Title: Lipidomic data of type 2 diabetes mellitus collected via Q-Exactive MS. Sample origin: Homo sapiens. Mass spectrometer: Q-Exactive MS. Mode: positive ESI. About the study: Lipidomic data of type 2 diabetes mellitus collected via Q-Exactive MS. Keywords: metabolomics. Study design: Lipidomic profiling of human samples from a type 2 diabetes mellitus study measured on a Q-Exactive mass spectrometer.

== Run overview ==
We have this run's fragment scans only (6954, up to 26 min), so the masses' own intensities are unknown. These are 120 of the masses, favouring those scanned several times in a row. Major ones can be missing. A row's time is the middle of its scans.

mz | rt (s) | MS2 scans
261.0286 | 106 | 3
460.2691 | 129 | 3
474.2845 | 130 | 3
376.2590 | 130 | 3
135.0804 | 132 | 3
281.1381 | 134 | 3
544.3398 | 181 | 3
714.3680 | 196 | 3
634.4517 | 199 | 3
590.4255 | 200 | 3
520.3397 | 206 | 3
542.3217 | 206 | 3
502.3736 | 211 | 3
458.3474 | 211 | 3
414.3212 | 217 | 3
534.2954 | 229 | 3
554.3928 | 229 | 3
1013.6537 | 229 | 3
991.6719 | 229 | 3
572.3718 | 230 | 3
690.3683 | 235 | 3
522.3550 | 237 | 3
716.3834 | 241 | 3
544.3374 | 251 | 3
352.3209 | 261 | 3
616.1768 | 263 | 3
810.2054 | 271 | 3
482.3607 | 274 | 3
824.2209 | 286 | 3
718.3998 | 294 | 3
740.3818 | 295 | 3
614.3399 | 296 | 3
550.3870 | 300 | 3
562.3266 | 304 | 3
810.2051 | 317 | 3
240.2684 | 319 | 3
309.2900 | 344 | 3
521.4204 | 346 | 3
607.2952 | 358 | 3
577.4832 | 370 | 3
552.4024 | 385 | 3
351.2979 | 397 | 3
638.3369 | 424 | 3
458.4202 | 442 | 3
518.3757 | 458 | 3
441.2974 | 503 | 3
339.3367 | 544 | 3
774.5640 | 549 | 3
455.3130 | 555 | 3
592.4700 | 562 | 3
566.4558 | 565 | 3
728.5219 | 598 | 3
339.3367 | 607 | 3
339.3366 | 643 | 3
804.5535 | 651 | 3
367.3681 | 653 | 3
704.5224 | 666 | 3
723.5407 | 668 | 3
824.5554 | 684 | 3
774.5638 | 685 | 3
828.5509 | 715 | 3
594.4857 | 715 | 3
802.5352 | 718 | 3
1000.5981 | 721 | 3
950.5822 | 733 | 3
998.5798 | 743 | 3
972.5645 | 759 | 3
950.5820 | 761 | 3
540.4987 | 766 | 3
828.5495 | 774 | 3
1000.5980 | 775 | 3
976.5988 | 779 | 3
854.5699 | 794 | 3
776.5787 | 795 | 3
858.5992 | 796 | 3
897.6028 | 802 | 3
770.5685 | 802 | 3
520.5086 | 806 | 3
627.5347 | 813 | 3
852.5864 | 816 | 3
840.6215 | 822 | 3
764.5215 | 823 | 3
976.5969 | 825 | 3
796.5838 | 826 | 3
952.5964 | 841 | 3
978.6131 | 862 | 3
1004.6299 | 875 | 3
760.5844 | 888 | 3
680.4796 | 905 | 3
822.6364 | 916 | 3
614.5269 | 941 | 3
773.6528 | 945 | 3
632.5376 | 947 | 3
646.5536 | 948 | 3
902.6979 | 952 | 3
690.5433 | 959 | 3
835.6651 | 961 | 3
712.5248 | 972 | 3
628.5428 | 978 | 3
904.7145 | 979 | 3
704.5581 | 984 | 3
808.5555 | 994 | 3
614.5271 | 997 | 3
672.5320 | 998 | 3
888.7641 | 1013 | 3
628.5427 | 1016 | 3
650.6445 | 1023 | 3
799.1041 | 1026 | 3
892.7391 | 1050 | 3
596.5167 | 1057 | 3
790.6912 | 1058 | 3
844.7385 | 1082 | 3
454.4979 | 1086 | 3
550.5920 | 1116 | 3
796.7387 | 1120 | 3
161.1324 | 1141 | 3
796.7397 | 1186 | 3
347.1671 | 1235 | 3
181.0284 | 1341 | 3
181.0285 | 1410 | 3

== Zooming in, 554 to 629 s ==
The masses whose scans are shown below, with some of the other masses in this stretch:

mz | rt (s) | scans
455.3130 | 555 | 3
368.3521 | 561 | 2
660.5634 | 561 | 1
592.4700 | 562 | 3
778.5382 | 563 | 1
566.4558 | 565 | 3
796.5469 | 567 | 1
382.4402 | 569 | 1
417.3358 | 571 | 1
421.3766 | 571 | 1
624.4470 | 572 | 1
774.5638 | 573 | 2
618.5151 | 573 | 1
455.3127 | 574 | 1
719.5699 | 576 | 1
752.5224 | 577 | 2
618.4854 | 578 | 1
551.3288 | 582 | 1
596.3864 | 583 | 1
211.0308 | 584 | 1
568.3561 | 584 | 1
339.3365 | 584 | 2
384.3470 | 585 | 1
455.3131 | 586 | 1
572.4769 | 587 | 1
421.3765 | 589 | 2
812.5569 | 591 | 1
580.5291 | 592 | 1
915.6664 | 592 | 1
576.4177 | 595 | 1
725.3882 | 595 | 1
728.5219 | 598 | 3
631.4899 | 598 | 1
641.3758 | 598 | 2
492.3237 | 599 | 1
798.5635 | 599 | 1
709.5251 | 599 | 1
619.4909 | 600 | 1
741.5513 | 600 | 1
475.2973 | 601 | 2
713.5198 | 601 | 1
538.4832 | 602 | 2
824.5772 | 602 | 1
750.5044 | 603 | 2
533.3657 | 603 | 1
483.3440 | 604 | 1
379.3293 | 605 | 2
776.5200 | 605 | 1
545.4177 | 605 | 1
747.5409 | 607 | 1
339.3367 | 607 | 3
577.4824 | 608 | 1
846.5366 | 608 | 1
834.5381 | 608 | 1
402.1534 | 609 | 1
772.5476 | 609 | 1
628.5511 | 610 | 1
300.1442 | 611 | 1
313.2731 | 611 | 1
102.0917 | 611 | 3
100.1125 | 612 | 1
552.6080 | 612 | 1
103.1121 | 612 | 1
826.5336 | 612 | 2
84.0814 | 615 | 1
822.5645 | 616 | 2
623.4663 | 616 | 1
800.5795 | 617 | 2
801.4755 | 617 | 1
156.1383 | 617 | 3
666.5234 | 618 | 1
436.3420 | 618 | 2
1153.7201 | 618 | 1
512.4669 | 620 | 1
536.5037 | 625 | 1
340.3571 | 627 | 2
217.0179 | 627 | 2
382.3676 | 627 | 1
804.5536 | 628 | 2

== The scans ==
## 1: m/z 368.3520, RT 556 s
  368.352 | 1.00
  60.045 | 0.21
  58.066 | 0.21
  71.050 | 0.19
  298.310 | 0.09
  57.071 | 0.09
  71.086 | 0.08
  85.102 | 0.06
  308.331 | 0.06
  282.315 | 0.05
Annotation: The ion is C23H46NO2+.
Fragment ions: 57.071: C4H9+ | 58.066: C3H8N+ | 60.045: C2H6NO+ | 71.050: C4H7O+ | 71.086: C5H11+ | 85.102: C6H13+ | 308.331: C21H42N+ (loss of C2H4O2) | 368.352: C23H46NO2+ (precursor)

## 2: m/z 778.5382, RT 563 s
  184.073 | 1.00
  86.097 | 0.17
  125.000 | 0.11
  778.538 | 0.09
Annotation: Lipid: PC 36:6 (C44H76NO8P, [M+H]+).
Fragment ions: 86.097: C5H12N+ | 125.000: C2H6O4P+ | 184.073: C5H15NO4P+ | 778.538: C44H77NO8P+ (precursor)

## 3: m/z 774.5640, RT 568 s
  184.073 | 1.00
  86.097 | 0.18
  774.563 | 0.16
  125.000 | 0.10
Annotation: The ion is C42H81NO9P+.
Fragment ions: 86.097: C5H12N+ | 125.000: C2H6O4P+ | 184.073: C5H15NO4P+ | 774.563: C42H81NO9P+ (precursor)

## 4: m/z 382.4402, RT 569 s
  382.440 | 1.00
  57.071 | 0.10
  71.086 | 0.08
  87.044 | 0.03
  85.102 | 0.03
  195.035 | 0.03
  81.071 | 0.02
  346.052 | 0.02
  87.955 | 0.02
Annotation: The ion is C26H56N+. Likely class: Organonitrogen compounds.
Fragment ions: 57.071: C4H9+ | 71.086: C5H11+ | 85.102: C6H13+ | 382.440: C26H56N+ (precursor)

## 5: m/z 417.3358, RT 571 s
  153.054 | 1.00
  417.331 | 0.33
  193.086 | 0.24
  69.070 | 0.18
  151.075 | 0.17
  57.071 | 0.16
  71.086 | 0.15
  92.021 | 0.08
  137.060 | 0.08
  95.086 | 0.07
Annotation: The ion is C27H45O3+.
Fragment ions: 57.071: C4H9+ | 69.070: C5H9+ | 71.086: C5H11+ | 95.086: C7H11+ | 137.060: C8H9O2+ | 151.075: C9H11O2+ | 153.054: C8H9O3+ | 193.086: C11H13O3+

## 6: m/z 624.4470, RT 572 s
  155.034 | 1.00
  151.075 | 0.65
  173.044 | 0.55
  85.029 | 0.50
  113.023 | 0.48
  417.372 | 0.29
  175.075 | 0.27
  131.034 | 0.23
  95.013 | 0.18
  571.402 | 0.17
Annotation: Likely formula C35H58O8 ([M+NH4]+, ion C35H62NO8+). Likely class: Prenol lipids.
Fragment ions: 85.029: C4H5O2+ | 95.013: C5H3O2+ | 113.023: C5H5O3+ | 131.034: C5H7O4+ | 151.075: C9H11O2+ | 155.034: C7H7O4+ | 173.044: C7H9O5+ | 175.075: C11H11O2+ | 571.402: C35H55O6+ (loss of 2 H2O + NH3)

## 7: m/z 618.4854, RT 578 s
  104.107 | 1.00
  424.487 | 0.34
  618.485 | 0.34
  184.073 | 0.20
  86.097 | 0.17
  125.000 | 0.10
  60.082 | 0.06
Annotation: The ion is C34H69NO6P+.
Fragment ions: 60.082: C3H10N+ | 86.097: C5H12N+ | 104.107: C5H14NO+ | 125.000: C2H6O4P+ | 184.073: C5H15NO4P+ | 618.485: C34H69NO6P+ (precursor)

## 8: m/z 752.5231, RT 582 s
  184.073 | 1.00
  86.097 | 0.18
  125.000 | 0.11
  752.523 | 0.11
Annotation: phosphatidylcholine; PC 34:5; C42H74NO8P; [M+H]+. Only the total of carbons and double bonds is known.
Fragment ions: 86.097: C5H12N+ | 125.000: C2H6O4P+ | 184.073: C5H15NO4P+ | 752.523: C42H75NO8P+ (precursor)

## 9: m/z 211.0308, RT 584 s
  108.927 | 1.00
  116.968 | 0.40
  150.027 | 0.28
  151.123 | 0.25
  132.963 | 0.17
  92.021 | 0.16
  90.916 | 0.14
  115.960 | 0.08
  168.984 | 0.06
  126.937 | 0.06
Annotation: Reads as inorganic or metal-containing ion.

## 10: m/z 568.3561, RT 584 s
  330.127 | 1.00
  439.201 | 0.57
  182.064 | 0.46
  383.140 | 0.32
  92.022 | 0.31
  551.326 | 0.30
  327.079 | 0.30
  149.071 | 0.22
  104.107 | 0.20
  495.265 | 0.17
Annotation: Ion formula probably C34H51NO4P+. This scan alone may not settle the call.

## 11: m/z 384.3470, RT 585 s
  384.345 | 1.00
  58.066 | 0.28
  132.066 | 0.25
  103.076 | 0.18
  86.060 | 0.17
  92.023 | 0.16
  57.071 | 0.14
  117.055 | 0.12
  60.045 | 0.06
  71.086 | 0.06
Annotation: Small ions: 132.066 C5H10NO3+, 117.055 C5H9O3+, 103.076 C5H11O2+, 86.060 C4H8NO+, 71.086 C5H11+, 57.071 C4H9+. No formula scored well. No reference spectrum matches.

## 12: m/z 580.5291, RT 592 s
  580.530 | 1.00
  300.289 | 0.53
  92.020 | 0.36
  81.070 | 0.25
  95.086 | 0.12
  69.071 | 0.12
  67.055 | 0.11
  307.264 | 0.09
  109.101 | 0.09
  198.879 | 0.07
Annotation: Ion formula probably C36H70NO4+.

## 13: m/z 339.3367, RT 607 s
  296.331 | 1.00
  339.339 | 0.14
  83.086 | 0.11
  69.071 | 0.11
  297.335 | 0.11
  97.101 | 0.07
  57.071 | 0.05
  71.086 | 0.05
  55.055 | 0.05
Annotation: The ion is C21H43N2O+.

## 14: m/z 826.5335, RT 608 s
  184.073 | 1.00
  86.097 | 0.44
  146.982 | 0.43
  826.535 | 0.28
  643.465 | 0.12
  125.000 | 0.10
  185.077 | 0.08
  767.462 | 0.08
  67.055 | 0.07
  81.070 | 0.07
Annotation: Ion formula probably C46H78NNaO8P+.
Fragment ions: 67.055: C5H7+ | 81.070: C6H9+ | 86.097: C5H12N+ | 146.982: C2H5NaO4P+ | 767.462: C43H69NaO8P+ (loss of C3H9N) | 826.535: C46H78NNaO8P+ (precursor)

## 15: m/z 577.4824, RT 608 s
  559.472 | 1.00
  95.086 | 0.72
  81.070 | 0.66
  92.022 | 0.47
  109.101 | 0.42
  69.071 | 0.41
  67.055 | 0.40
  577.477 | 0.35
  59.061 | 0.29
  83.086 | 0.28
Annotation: Ion formula probably C36H65O5+. The call may need more than this one scan.
Fragment ions: 67.055: C5H7+ | 69.071: C5H9+ | 81.070: C6H9+ | 83.086: C6H11+ | 95.086: C7H11+ | 109.101: C8H13+ | 559.472: C36H63O4+ (loss of H2O) | 577.477: C36H65O5+ (precursor)

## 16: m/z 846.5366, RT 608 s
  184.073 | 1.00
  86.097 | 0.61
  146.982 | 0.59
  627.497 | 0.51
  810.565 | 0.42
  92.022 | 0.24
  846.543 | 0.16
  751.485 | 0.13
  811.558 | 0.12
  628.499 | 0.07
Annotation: Losses from the precursor: HCl to 810.565. Small ions: 86.097 C5H12N+. No formula scored well. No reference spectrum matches.

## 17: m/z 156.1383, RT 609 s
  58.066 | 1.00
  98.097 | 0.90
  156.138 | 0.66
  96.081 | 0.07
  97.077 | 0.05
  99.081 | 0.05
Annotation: Tentatively Triacetonamine, CC1(C)CC(=O)CC(C)(C)N1 (C9H17NO, [M+H]+).
Chance of each structure for C9H17NO [M+H]+: Triacetonamine, CC1(C)CC(=O)CC(C)(C)N1 0.66 | not listed 0.34
Fragment ions: 58.066: C3H8N+ (loss of C6H10O) | 96.081: C6H10N+ (loss of C3H8O) | 98.097: C6H12N+ (loss of C3H6O) | 99.081: C6H11O+ (loss of C3H7N) | 156.138: C9H18NO+ (precursor)

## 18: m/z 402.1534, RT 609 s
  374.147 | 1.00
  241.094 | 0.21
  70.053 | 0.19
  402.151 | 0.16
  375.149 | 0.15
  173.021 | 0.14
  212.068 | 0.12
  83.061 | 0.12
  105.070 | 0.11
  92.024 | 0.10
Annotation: Small ions: 105.070 C8H9+, 83.061 C4H7N2+. Formula candidates: C15H22ClN9NaO+, score 0.41. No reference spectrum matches.

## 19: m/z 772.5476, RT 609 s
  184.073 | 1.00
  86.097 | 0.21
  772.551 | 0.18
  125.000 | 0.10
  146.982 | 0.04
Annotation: Probably PC 34:3;O, C42H78NO9P, as [M+H]+.
Fragment ions: 86.097: C5H12N+ | 125.000: C2H6O4P+ | 184.073: C5H15NO4P+ | 772.551: C42H79NO9P+ (precursor)

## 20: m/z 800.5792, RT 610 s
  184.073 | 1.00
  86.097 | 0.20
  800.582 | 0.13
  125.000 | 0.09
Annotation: Ion formula probably C44H83NO9P+.
Fragment ions: 86.097: C5H12N+ | 125.000: C2H6O4P+ | 184.073: C5H15NO4P+ | 800.582: C44H83NO9P+ (precursor)

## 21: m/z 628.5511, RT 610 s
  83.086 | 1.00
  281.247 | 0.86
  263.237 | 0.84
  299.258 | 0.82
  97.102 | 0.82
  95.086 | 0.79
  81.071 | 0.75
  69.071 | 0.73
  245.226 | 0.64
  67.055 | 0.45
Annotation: Likely formula C37H70O6 ([M+NH4]+, ion C37H74NO6+).
Fragment ions: 67.055: C5H7+ | 69.071: C5H9+ | 81.071: C6H9+ | 83.086: C6H11+ | 95.086: C7H11+ | 97.102: C7H13+

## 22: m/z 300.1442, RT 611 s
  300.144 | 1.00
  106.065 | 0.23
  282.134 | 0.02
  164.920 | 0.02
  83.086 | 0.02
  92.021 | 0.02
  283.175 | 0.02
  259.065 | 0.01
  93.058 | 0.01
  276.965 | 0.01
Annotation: Ion formula probably C14H22NO6+. The call may need more than this one scan.
Fragment ions: 83.086: C6H11+ | 282.134: C14H20NO5+ (loss of H2O) | 300.144: C14H22NO6+ (precursor)

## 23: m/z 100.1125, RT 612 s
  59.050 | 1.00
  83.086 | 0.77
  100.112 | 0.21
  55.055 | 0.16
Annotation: The ion is C6H14N+.

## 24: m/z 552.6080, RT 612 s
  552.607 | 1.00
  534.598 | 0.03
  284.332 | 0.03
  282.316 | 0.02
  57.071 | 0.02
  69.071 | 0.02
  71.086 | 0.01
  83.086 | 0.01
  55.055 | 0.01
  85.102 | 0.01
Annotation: Likely formula C37H77NO ([M+H]+, ion C37H78NO+).
Chance of each structure for C37H77NO [M+H]+: CCCCCCCCCCCCCCCCCCN(C)CC(O)CCCCCCCCCCCCCCCC (in silico) 0.12 | not listed 0.88
Fragment ions: 55.055: C4H7+ | 57.071: C4H9+ | 69.071: C5H9+ | 71.086: C5H11+ | 83.086: C6H11+ | 85.102: C6H13+ | 282.316: C19H40N+ | 284.332: C19H42N+ | 534.598: C37H76N+ (loss of H2O) | 552.607: C37H78NO+ (precursor)

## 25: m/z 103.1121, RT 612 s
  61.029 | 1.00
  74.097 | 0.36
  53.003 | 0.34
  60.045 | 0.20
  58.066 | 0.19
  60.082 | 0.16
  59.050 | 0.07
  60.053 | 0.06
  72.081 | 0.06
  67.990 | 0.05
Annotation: Small ions: 74.097 C4H12N+, 72.081 C4H10N+. No formula scored well. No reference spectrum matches.

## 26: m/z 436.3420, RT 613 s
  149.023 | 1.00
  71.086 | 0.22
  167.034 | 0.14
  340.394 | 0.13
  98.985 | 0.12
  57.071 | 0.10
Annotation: Likely formula C26H42O4 ([M+NH4]+, ion C26H46NO4+). Likely class: Benzene and substituted derivatives.
Chance of each structure for C26H42O4 [M+NH4]+: Dinonyl phthalate, CCCCCCCCCOC(=O)c1ccccc1C(=O)OCCCCCCCCC 0.11 | Octyl decyl phthalate, CCCCCCCCCCOC(=O)c1ccccc1C(=O)OCCCCCCCC 0.05 | 1-O-heptyl 2-O-undecyl benzene-1,2-dicarboxylate, CCCCCCCCCCCOC(=O)c1ccccc1C(=O)OCCCCCCC 0.04 | bis(2-ethylheptyl) benzene-1,2-dicarboxylate, CCCCCC(CC)COC(=O)c1ccccc1C(=O)OCC(CC)CCCCC 0.03 | not listed 0.77
Fragment ions: 57.071: C4H9+ | 71.086: C5H11+ | 149.023: C8H5O3+ | 167.034: C8H7O4+

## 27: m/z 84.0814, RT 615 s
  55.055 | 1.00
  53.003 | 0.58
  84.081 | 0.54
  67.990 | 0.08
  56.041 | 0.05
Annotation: Ion formula probably C5H10N+.
Fragment ions: 55.055: C4H7+ (loss of CH3N) | 84.081: C5H10N+ (precursor)

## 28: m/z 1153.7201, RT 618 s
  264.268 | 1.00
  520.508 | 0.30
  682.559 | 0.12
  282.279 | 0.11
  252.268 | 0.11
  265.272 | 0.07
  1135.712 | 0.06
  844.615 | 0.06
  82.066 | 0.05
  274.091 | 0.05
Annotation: The ion is C57H105N2O21+.

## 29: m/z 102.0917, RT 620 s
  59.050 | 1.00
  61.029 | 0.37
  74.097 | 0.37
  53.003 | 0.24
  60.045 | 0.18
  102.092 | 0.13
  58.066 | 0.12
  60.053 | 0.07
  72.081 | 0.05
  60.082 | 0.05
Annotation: Ion formula probably C5H12NO+. Possibly formed in the source.
Fragment ions: 58.066: C3H8N+ (loss of C2H4O) | 59.050: C3H7O+ (loss of C2H5N) | 60.045: C2H6NO+ (loss of C3H6) | 60.082: C3H10N+ (loss of C2H2O) | 72.081: C4H10N+ (loss of CH2O) | 74.097: C4H12N+ (loss of CO) | 102.092: C5H12NO+ (precursor)

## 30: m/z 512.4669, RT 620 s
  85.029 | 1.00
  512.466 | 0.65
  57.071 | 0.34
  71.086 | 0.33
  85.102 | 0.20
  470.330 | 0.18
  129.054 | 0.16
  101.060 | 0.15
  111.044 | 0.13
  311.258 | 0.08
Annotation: Small ions: 111.044 C6H7O2+, 101.060 C5H9O2+, 85.102 C6H13+, 85.029 C4H5O2+, 71.086 C5H11+. No formula scored well. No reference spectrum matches.

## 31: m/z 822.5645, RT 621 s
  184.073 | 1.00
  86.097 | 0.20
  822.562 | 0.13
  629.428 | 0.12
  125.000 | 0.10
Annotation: Likely formula C46H80NO9P ([M+H]+, ion C46H81NO9P+).
Fragment ions: 86.097: C5H12N+ | 125.000: C2H6O4P+ | 184.073: C5H15NO4P+ | 822.562: C46H81NO9P+ (precursor)

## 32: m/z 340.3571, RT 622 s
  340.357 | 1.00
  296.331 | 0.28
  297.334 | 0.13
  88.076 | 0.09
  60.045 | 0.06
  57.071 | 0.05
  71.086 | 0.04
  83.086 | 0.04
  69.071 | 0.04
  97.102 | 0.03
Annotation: The ion is C22H46NO+.

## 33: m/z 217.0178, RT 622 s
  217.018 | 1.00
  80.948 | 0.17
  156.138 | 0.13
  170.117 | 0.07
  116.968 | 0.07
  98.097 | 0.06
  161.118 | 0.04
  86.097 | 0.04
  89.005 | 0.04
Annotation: Reads as inorganic or metal-containing ion. This scan alone may not settle the call.

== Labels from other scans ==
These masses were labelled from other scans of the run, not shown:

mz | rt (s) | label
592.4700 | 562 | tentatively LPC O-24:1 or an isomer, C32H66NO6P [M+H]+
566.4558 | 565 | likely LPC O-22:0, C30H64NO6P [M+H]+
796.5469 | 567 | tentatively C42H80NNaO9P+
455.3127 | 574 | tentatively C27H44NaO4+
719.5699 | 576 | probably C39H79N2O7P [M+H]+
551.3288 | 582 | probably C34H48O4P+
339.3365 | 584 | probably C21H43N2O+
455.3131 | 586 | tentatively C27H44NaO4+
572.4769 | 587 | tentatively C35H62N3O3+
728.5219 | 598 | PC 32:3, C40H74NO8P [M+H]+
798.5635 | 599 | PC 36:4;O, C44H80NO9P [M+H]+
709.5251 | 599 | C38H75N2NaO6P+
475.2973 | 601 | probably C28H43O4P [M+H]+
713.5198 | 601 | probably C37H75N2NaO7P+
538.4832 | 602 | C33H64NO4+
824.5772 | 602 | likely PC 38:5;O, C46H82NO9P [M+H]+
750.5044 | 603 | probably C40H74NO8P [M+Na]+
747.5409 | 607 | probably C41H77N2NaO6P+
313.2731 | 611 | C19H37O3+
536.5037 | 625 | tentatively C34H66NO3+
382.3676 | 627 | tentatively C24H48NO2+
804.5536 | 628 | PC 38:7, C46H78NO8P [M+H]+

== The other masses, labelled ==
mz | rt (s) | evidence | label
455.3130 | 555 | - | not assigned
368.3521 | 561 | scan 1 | C23H46NO2+
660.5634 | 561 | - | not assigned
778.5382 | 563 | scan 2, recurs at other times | PC 36:6, C44H76NO8P [M+H]+ (perhaps background, or a peak's tail)
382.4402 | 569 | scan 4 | C26H56N+
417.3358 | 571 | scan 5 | C27H45O3+
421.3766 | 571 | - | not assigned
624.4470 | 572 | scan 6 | probably C35H58O8 [M+NH4]+
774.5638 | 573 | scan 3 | C42H81NO9P+
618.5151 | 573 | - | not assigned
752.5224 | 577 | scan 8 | PC 34:5, C42H74NO8P [M+H]+
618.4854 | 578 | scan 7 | C34H69NO6P+
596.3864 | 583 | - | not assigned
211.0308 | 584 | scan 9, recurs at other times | probably an inorganic or metal-containing ion (perhaps background, or a peak's tail)
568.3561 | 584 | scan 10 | tentatively C34H51NO4P+
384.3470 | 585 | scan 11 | not assigned
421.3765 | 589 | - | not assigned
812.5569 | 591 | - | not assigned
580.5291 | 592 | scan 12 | tentatively C36H70NO4+
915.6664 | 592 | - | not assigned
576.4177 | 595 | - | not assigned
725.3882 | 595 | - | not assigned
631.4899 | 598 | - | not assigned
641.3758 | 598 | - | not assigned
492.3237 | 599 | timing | probably [M+NH4]+ of the molecule that gives 475.2973 (C28H43O4P)
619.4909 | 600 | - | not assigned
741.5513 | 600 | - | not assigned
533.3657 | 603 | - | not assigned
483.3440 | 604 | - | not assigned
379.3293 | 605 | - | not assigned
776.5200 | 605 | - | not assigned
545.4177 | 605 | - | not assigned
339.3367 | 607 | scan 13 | probably C21H43N2O+
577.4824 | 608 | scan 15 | tentatively C36H65O5+
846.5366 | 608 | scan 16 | not assigned
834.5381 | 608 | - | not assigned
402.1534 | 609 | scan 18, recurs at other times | not assigned (perhaps background, or a peak's tail)
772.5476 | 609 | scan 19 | likely PC 34:3;O, C42H78NO9P [M+H]+
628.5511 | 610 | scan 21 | probably C37H70O6 [M+NH4]+
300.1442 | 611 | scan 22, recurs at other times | tentatively C14H22NO6+ (perhaps background, or a peak's tail)
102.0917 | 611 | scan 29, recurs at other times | tentatively C5H12NO+ (perhaps background, or a peak's tail)
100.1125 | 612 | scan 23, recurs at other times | probably C6H14N+ (perhaps background, or a peak's tail)
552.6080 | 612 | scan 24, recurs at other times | probably C37H77NO [M+H]+ (perhaps background, or a peak's tail)
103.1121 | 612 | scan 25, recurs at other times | not assigned (perhaps background, or a peak's tail)
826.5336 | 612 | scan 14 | tentatively C46H78NNaO8P+
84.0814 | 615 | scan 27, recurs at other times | tentatively C5H10N+ (perhaps background, or a peak's tail)
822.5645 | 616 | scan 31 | probably C46H80NO9P [M+H]+
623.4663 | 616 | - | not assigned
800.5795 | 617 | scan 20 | tentatively C44H83NO9P+
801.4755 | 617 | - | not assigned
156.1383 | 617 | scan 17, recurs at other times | tentatively Triacetonamine, C9H17NO [M+H]+, usually a lab contaminant (perhaps background, or a peak's tail)
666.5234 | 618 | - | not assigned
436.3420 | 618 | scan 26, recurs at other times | probably C26H42O4 [M+NH4]+ (perhaps background, or a peak's tail)
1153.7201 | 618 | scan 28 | probably C57H105N2O21+
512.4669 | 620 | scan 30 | not assigned
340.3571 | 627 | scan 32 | probably C22H46NO+
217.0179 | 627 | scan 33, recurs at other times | probably an inorganic or metal-containing ion (perhaps background, or a peak's tail)

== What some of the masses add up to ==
- At 601 s, 2 masses probably come from one molecule, C28H43O4P: 475.2973 [M+H]+ and 492.3237 [M+NH4]+.